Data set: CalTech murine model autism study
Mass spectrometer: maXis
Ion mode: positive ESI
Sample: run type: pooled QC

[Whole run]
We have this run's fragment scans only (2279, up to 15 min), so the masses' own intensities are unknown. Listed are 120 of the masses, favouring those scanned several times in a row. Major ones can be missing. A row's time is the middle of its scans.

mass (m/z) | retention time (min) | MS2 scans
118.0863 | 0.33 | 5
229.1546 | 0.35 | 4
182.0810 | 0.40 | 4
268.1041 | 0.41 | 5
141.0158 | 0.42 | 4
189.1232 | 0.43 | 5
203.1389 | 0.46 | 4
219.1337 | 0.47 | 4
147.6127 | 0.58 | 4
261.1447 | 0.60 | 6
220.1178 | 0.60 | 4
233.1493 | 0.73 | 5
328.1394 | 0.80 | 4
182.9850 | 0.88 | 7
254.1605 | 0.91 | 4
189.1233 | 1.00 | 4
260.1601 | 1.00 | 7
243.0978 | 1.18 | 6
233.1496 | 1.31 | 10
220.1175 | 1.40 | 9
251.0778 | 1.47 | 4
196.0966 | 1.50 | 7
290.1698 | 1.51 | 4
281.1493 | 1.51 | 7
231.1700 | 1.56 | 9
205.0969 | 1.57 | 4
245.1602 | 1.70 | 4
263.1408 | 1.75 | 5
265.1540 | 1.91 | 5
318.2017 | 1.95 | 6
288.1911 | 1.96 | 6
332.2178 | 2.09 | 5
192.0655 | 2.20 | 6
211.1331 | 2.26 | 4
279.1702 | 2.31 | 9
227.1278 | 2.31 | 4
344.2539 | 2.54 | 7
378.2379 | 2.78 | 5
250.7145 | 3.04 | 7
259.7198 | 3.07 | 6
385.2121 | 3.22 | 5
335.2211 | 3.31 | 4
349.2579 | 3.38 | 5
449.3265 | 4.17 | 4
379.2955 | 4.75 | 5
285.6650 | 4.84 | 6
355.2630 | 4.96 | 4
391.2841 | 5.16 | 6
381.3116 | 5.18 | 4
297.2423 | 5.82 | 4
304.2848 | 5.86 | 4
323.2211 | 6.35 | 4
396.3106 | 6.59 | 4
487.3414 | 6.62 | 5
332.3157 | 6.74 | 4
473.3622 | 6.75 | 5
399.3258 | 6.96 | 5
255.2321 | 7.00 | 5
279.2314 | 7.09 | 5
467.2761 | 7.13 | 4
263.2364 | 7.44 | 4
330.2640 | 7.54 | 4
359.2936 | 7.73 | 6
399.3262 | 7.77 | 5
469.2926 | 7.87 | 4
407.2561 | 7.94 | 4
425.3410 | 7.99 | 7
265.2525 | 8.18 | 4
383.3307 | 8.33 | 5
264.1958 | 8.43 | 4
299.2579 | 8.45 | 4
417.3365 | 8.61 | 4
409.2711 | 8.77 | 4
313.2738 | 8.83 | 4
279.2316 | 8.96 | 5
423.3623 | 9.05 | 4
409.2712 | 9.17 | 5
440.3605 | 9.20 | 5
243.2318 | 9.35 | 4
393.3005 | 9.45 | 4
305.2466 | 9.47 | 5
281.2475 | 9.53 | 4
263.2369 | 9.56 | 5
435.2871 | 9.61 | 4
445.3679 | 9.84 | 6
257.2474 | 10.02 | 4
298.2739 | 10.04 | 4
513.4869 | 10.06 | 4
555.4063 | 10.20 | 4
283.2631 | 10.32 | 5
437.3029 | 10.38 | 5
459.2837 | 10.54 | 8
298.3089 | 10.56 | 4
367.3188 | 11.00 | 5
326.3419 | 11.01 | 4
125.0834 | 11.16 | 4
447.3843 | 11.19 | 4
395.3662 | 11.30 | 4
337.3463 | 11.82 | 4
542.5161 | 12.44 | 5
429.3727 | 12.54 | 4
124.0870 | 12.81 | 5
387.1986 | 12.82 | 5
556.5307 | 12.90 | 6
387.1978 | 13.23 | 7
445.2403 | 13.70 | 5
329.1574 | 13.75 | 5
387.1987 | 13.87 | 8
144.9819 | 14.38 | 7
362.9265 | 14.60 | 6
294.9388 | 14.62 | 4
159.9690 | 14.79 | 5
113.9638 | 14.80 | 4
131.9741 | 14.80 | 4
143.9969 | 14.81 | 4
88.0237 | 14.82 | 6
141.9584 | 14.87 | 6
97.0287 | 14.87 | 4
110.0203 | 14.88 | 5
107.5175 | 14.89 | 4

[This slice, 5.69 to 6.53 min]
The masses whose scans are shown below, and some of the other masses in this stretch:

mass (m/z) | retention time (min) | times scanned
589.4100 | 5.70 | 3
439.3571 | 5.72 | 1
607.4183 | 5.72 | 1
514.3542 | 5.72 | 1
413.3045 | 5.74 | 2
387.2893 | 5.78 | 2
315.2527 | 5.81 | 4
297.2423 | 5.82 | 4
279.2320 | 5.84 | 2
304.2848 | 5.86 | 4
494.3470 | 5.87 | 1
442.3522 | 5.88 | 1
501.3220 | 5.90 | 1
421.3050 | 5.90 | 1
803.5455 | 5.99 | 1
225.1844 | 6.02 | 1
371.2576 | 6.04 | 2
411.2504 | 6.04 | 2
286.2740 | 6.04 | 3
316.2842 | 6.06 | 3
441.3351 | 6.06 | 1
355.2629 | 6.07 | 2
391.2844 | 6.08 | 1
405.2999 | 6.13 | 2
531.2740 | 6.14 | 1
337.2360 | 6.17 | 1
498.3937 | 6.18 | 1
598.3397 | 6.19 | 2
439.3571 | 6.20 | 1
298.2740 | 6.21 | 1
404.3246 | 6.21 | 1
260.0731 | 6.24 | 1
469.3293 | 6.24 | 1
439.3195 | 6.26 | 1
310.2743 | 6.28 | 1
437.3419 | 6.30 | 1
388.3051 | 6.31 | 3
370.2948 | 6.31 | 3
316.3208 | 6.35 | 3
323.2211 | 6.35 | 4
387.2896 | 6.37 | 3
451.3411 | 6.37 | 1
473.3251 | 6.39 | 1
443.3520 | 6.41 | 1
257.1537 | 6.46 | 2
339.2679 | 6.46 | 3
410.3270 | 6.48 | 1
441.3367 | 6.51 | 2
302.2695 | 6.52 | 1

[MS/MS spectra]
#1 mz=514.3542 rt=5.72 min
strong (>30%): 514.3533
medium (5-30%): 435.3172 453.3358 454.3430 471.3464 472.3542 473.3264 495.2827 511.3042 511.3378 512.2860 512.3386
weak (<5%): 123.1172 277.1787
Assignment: Fragments with one fitting formula: 123.1172 C9H15+.

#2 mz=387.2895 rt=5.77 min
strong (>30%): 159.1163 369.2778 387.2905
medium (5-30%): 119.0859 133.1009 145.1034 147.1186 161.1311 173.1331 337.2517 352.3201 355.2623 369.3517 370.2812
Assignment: Composition C25H39O3+; not identified further. (p = 1.00). Likely class: Steroids and steroid derivatives.
Annotated peaks:
  387.2905 = C25H39O3+ precursor
  369.2778 = C25H37O2+ (H2O lost)
  355.2623 = C24H35O2+ (CH4O lost)
  337.2517 = C24H33O+
  173.1331 = C13H17+
  159.1163 = C12H15+
  133.1009 = C10H13+
  119.0859 = C9H11+

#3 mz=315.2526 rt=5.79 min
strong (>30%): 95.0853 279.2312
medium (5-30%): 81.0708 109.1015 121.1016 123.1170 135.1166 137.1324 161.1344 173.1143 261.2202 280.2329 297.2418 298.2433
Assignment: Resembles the [M+H-H2O]+ spectrum of 3a,4b,7a-trihydroxy-5b-cholanoic acid (CC(CCC(=O)O)C1CCC2C3C(O)CC4C(O)C(O)CCC4(C)C3CCC12C, m/z 391.2843); the precursor differs by -C6H4. Ion formula C18H35O4+. Treat the relationship as a lead only.
Annotated peaks:
  297.2418 = C18H33O3+ (H2O lost)
  279.2312 = C18H31O2+ (2 H2O lost)
  261.2202 = C18H29O+ (3 H2O lost)
  137.1324 = C10H17+
  135.1166 = C10H15+
  123.1170 = C9H15+
  121.1016 = C9H13+
  109.1015 = C8H13+
  95.0853 = C7H11+
  81.0708 = C6H9+

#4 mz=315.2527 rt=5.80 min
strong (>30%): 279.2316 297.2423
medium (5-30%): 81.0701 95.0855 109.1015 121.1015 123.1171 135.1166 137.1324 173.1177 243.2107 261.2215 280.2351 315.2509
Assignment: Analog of FA 18:2;O; mass difference +18.0106, +H2O. Ion formula C18H35O4+. The formula is firmer than the structure.
Annotated peaks:
  315.2509 = C18H35O4+ precursor
  297.2423 = C18H33O3+ (H2O lost)
  279.2316 = C18H31O2+ (2 H2O lost)
  261.2215 = C18H29O+ (3 H2O lost)
  243.2107 = C18H27+
  137.1324 = C10H17+
  135.1166 = C10H15+
  123.1171 = C9H15+
  121.1015 = C9H13+
  109.1015 = C8H13+
  95.0855 = C7H11+
  81.0701 = C6H9+

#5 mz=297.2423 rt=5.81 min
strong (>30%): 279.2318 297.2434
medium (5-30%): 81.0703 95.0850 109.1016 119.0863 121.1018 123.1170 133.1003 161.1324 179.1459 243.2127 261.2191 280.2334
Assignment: Composition C18H33O3+; not identified further. (p = 1.00).
Annotated peaks:
  297.2434 = C18H33O3+ precursor
  279.2318 = C18H31O2+ (H2O lost)
  161.1324 = C12H17+
  133.1003 = C10H13+
  123.1170 = C9H15+
  121.1018 = C9H13+
  119.0863 = C9H11+
  109.1016 = C8H13+
  95.0850 = C7H11+
  81.0703 = C6H9+

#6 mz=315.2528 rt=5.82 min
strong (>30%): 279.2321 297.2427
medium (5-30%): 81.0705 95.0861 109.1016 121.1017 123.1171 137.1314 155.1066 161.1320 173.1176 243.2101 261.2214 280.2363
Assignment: Composition C18H35O4+; not identified further. (p = 1.00).
Annotated peaks:
  297.2427 = C18H33O3+ (H2O lost)
  279.2321 = C18H31O2+ (2 H2O lost)
  261.2214 = C18H29O+ (3 H2O lost)
  243.2101 = C18H27+
  173.1176 = C9H17O3+
  161.1320 = C12H17+
  155.1066 = C9H15O2+
  123.1171 = C9H15+
  121.1017 = C9H13+
  109.1016 = C8H13+
  95.0861 = C7H11+
  81.0705 = C6H9+

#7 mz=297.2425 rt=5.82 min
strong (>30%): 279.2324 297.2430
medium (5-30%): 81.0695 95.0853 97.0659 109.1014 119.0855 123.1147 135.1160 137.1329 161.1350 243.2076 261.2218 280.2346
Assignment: Composition C18H33O3+; not identified further. (p = 1.00).
Annotated peaks:
  297.2430 = C18H33O3+ precursor
  279.2324 = C18H31O2+ (H2O lost)
  261.2218 = C18H29O+ (2 H2O lost)
  137.1329 = C10H17+
  135.1160 = C10H15+
  119.0855 = C9H11+
  109.1014 = C8H13+
  95.0853 = C7H11+
  81.0695 = C6H9+

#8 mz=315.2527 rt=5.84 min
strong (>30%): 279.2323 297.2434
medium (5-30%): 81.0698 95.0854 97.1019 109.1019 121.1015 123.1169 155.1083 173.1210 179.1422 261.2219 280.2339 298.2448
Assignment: Composition C18H35O4+; not identified further. (p = 1.00).
Annotated peaks:
  297.2434 = C18H33O3+ (H2O lost)
  279.2323 = C18H31O2+ (2 H2O lost)
  261.2219 = C18H29O+ (3 H2O lost)
  123.1169 = C9H15+
  121.1015 = C9H13+
  109.1019 = C8H13+
  97.1019 = C7H13+
  95.0854 = C7H11+
  81.0698 = C6H9+

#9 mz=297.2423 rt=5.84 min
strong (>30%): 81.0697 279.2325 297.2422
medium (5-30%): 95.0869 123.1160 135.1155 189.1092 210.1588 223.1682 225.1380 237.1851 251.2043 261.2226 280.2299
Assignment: Composition C18H33O3+; not identified further. (p = 1.00).
Annotated peaks:
  297.2422 = C18H33O3+ precursor
  279.2325 = C18H31O2+ (H2O lost)
  261.2226 = C18H29O+ (2 H2O lost)
  237.1851 = C15H25O2+ (C3H8O lost)
  223.1682 = C14H23O2+ (C4H10O lost)
  123.1160 = C9H15+
  81.0697 = C6H9+

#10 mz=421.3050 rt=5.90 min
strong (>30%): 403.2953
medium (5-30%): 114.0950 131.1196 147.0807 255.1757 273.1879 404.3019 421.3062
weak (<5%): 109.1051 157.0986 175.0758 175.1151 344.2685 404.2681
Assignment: Composition C24H41N2O4+; not identified further. (p = 0.95).
Annotated peaks:
  404.3019 = C24H40N2O3+•
  403.2953 = C24H39N2O3+ (H2O lost)
  175.0758 = C11H11O2+
  147.0807 = C10H11O+

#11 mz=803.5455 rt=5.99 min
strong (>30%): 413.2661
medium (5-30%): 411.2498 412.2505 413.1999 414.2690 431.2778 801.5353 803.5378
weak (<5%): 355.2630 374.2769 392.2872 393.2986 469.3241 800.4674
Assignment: Composition C48H76NaO8+; not identified further. (p = 1.00). Likely class: Steroids and steroid derivatives.
Annotated peaks:
  413.2661 = C24H38NaO4+
  411.2498 = C24H36NaO4+
  355.2630 = C24H35O2+

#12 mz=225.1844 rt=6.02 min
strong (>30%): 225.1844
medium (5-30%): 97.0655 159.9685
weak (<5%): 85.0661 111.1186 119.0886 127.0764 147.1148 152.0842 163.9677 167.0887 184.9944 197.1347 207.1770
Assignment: Ion formula probably C14H25O2+.

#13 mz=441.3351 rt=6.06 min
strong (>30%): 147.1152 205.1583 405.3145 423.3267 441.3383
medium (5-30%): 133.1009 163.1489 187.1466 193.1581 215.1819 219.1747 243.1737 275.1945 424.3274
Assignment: Composition C29H45O3+; not identified further. (p = 0.99).
Annotated peaks:
  441.3383 = C29H45O3+ precursor
  423.3267 = C29H43O2+ (H2O lost)
  405.3145 = C29H41O+ (2 H2O lost)
  243.1737 = C17H23O+
  219.1747 = C15H23O+
  205.1583 = C14H21O+
  193.1581 = C13H21O+
  163.1489 = C12H19+
  133.1009 = C10H13+

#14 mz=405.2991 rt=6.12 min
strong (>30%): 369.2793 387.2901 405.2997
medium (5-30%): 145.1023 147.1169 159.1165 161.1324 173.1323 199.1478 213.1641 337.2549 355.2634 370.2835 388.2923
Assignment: C25H41O4+; most likely C25H40O4 as [M+H]+. No structure assigned. (p = 0.95). Likely class: Steroids and steroid derivatives.
Annotated peaks:
  405.2997 = C25H41O4+ precursor
  387.2901 = C25H39O3+ (H2O lost)
  369.2793 = C25H37O2+ (2 H2O lost)
  355.2634 = C24H35O2+
  213.1641 = C16H21+
  199.1478 = C15H19+
  173.1323 = C13H17+
  161.1324 = C12H17+
  159.1165 = C12H15+
  147.1169 = C11H15+

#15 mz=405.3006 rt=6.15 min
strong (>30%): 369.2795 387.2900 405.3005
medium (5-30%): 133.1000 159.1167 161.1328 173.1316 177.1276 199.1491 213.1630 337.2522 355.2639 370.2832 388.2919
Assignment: C25H41O4+; most likely C25H40O4 as [M+H]+. No structure assigned. (p = 0.96). Likely class: Steroids and steroid derivatives.
Annotated peaks:
  405.3005 = C25H41O4+ precursor
  387.2900 = C25H39O3+ (H2O lost)
  369.2795 = C25H37O2+ (2 H2O lost)
  355.2639 = C24H35O2+
  337.2522 = C24H33O+
  213.1630 = C16H21+
  199.1491 = C15H19+
  177.1276 = C12H17O+
  173.1316 = C13H17+
  161.1328 = C12H17+
  159.1167 = C12H15+

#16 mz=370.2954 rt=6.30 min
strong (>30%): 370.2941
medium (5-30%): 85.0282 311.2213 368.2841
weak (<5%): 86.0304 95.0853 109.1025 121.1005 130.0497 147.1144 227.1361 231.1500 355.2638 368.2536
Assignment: Composition C21H40NO4+; not identified further. (p = 0.94).
Annotated peaks:
  370.2941 = C21H40NO4+ precursor
  311.2213 = C18H31O4+ (C3H9N lost)
  130.0497 = C5H8NO3+
  121.1005 = C9H13+
  95.0853 = C7H11+
  85.0282 = C4H5O2+

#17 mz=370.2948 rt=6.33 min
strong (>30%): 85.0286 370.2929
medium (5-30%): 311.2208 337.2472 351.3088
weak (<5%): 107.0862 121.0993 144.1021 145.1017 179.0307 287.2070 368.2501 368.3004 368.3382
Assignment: Level 3: CAR 14:1 | C21H39NO4 | [M+H]+.
Annotated peaks:
  370.2929 = C21H40NO4+ precursor
  311.2208 = C18H31O4+ (C3H9N lost)
  145.1017 = C11H13+
  144.1021 = C7H14NO2+
  107.0862 = C8H11+
  85.0286 = C4H5O2+

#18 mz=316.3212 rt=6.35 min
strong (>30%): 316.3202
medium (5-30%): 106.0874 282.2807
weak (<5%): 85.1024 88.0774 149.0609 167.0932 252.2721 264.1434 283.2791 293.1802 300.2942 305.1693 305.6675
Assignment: Ion formula probably C19H42NO2+.

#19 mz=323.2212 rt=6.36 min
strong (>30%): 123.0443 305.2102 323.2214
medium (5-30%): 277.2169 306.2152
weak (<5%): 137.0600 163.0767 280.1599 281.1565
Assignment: C19H31O4+; most likely C19H30O4 as [M+H]+. No structure assigned. (p = 0.94).
Annotated peaks:
  323.2214 = C19H31O4+ precursor
  305.2102 = C19H29O3+ (H2O lost)
  277.2169 = C18H29O2+ (CH2O2 lost)
  137.0600 = C8H9O2+
  123.0443 = C7H7O2+
Ranked candidates for C19H30O4 [M+H]+:
  17% O=C(O)CCCCCCCCCCCCc1cc(O)cc(O)c1 (in silico)
  83% none of these

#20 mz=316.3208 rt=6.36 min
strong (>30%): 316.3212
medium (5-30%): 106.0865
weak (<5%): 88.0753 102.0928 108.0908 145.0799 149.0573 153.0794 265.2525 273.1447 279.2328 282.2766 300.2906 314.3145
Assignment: Composition C19H42NO2+; not identified further.

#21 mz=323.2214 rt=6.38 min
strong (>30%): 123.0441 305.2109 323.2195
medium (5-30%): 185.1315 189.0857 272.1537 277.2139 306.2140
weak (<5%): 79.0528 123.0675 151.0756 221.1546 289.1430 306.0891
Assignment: C19H31O4+; most likely C19H30O4 as [M+H]+. No structure assigned. (p = 0.84).
Annotated peaks:
  323.2195 = C19H31O4+ precursor
  305.2109 = C19H29O3+ (H2O lost)
  221.1546 = C14H21O2+
  151.0756 = C9H11O2+
  123.0441 = C7H7O2+

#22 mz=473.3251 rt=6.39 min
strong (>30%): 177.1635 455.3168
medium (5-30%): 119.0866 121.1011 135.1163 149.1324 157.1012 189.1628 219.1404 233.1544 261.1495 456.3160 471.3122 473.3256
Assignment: Composition C29H45O5+; not identified further. May be an in-source fragment. (p = 1.00).
Annotated peaks:
  473.3256 = C29H45O5+ precursor
  455.3168 = C29H43O4+ (H2O lost)
  261.1495 = C16H21O3+
  233.1544 = C15H21O2+
  189.1628 = C14H21+
  177.1635 = C13H21+
  157.1012 = C12H13+
  149.1324 = C11H17+
  135.1163 = C10H15+
  121.1011 = C9H13+

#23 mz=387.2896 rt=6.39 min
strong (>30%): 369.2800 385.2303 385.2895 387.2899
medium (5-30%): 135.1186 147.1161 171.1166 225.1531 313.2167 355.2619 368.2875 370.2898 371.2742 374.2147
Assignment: Composition C25H39O3+; not identified further.

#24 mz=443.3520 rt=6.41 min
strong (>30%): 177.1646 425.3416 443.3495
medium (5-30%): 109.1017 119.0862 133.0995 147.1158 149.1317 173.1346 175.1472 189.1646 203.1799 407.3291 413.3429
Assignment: Composition C29H47O3+; not identified further. (p = 1.00).
Annotated peaks:
  443.3495 = C29H47O3+ precursor
  425.3416 = C29H45O2+ (H2O lost)
  413.3429 = C28H45O2+ (CH2O lost)
  407.3291 = C29H43O+ (2 H2O lost)
  203.1799 = C15H23+
  189.1646 = C14H21+
  177.1646 = C13H21+
  175.1472 = C13H19+
  149.1317 = C11H17+
  119.0862 = C9H11+
  109.1017 = C8H13+

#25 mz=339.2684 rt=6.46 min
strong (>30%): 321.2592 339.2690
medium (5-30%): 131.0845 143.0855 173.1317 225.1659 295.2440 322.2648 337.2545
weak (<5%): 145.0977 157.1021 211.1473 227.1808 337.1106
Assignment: Composition C24H35O+; not identified further. (p = 0.93).
Annotated peaks:
  339.2690 = C24H35O+ precursor
  321.2592 = C24H33+ (H2O lost)
  211.1473 = C16H19+
  173.1317 = C13H17+
  157.1021 = C12H13+
  143.0855 = C11H11+
Ranked candidates for C24H34O [M+H]+:
  10% C=C1CC2(CC)C(CCC23OCCC3=C)C2CCC3=CCCCC3C12
  7% C=C1CC2(C)C(CCC23OCCC3=CC)C2CCC3=CCCCC3C12
  6% C=C1CC2(CC)C(CCC23OCCC3=C)C2CCC3C=CCCC3C12
  4% C=C1CCC2(CCC3C4C=CC5=CC(C)CCC5(C)C4CCC32C)O1
  73% none of these

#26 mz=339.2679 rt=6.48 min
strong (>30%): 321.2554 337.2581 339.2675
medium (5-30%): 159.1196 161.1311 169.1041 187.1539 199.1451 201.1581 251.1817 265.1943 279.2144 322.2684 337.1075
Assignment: Ion formula probably C24H35O+.

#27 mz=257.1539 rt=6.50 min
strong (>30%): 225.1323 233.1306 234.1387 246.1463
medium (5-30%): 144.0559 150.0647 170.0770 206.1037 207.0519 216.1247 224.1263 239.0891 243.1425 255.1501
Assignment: No confident match or formula.

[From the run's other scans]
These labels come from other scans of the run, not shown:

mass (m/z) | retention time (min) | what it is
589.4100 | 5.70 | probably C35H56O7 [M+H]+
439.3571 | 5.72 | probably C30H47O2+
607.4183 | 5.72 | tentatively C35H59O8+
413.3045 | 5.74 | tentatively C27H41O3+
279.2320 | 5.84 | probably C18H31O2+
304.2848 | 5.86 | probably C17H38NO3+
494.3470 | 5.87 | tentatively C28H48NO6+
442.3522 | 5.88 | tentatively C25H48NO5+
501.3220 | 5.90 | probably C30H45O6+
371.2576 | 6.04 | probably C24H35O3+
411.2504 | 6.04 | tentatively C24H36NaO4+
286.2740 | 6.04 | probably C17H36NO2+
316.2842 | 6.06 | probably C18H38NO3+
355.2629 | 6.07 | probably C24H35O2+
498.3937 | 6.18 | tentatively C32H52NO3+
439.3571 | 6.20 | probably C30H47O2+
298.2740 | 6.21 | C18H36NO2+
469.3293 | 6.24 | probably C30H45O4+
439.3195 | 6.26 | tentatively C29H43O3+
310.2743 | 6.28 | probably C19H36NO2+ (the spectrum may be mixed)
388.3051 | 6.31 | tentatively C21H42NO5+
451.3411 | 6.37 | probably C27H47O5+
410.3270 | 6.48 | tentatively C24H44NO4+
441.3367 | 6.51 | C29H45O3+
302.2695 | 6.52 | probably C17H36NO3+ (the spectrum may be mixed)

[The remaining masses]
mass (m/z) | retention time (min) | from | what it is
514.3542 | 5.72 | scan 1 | unlabelled
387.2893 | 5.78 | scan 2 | C25H39O3+
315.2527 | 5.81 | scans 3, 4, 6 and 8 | C18H35O4+
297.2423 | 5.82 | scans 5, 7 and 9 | C18H33O3+
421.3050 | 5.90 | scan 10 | C24H41N2O4+
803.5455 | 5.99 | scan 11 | C48H76NaO8+
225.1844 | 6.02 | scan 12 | tentatively C14H25O2+
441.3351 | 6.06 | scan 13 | C29H45O3+
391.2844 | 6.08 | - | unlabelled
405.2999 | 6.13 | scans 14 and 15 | probably C25H40O4 [M+H]+
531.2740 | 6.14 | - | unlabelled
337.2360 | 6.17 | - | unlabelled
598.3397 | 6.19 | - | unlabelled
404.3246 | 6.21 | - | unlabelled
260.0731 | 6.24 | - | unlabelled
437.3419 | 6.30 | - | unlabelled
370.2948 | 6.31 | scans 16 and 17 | CAR 14:1, C21H39NO4 [M+H]+
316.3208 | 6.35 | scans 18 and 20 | tentatively C19H42NO2+
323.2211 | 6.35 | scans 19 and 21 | probably C19H30O4 [M+H]+
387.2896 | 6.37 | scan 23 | probably C25H39O3+
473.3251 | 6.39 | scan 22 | C29H45O5+
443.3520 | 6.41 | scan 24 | C29H47O3+
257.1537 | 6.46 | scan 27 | unlabelled
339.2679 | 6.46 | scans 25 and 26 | C24H35O+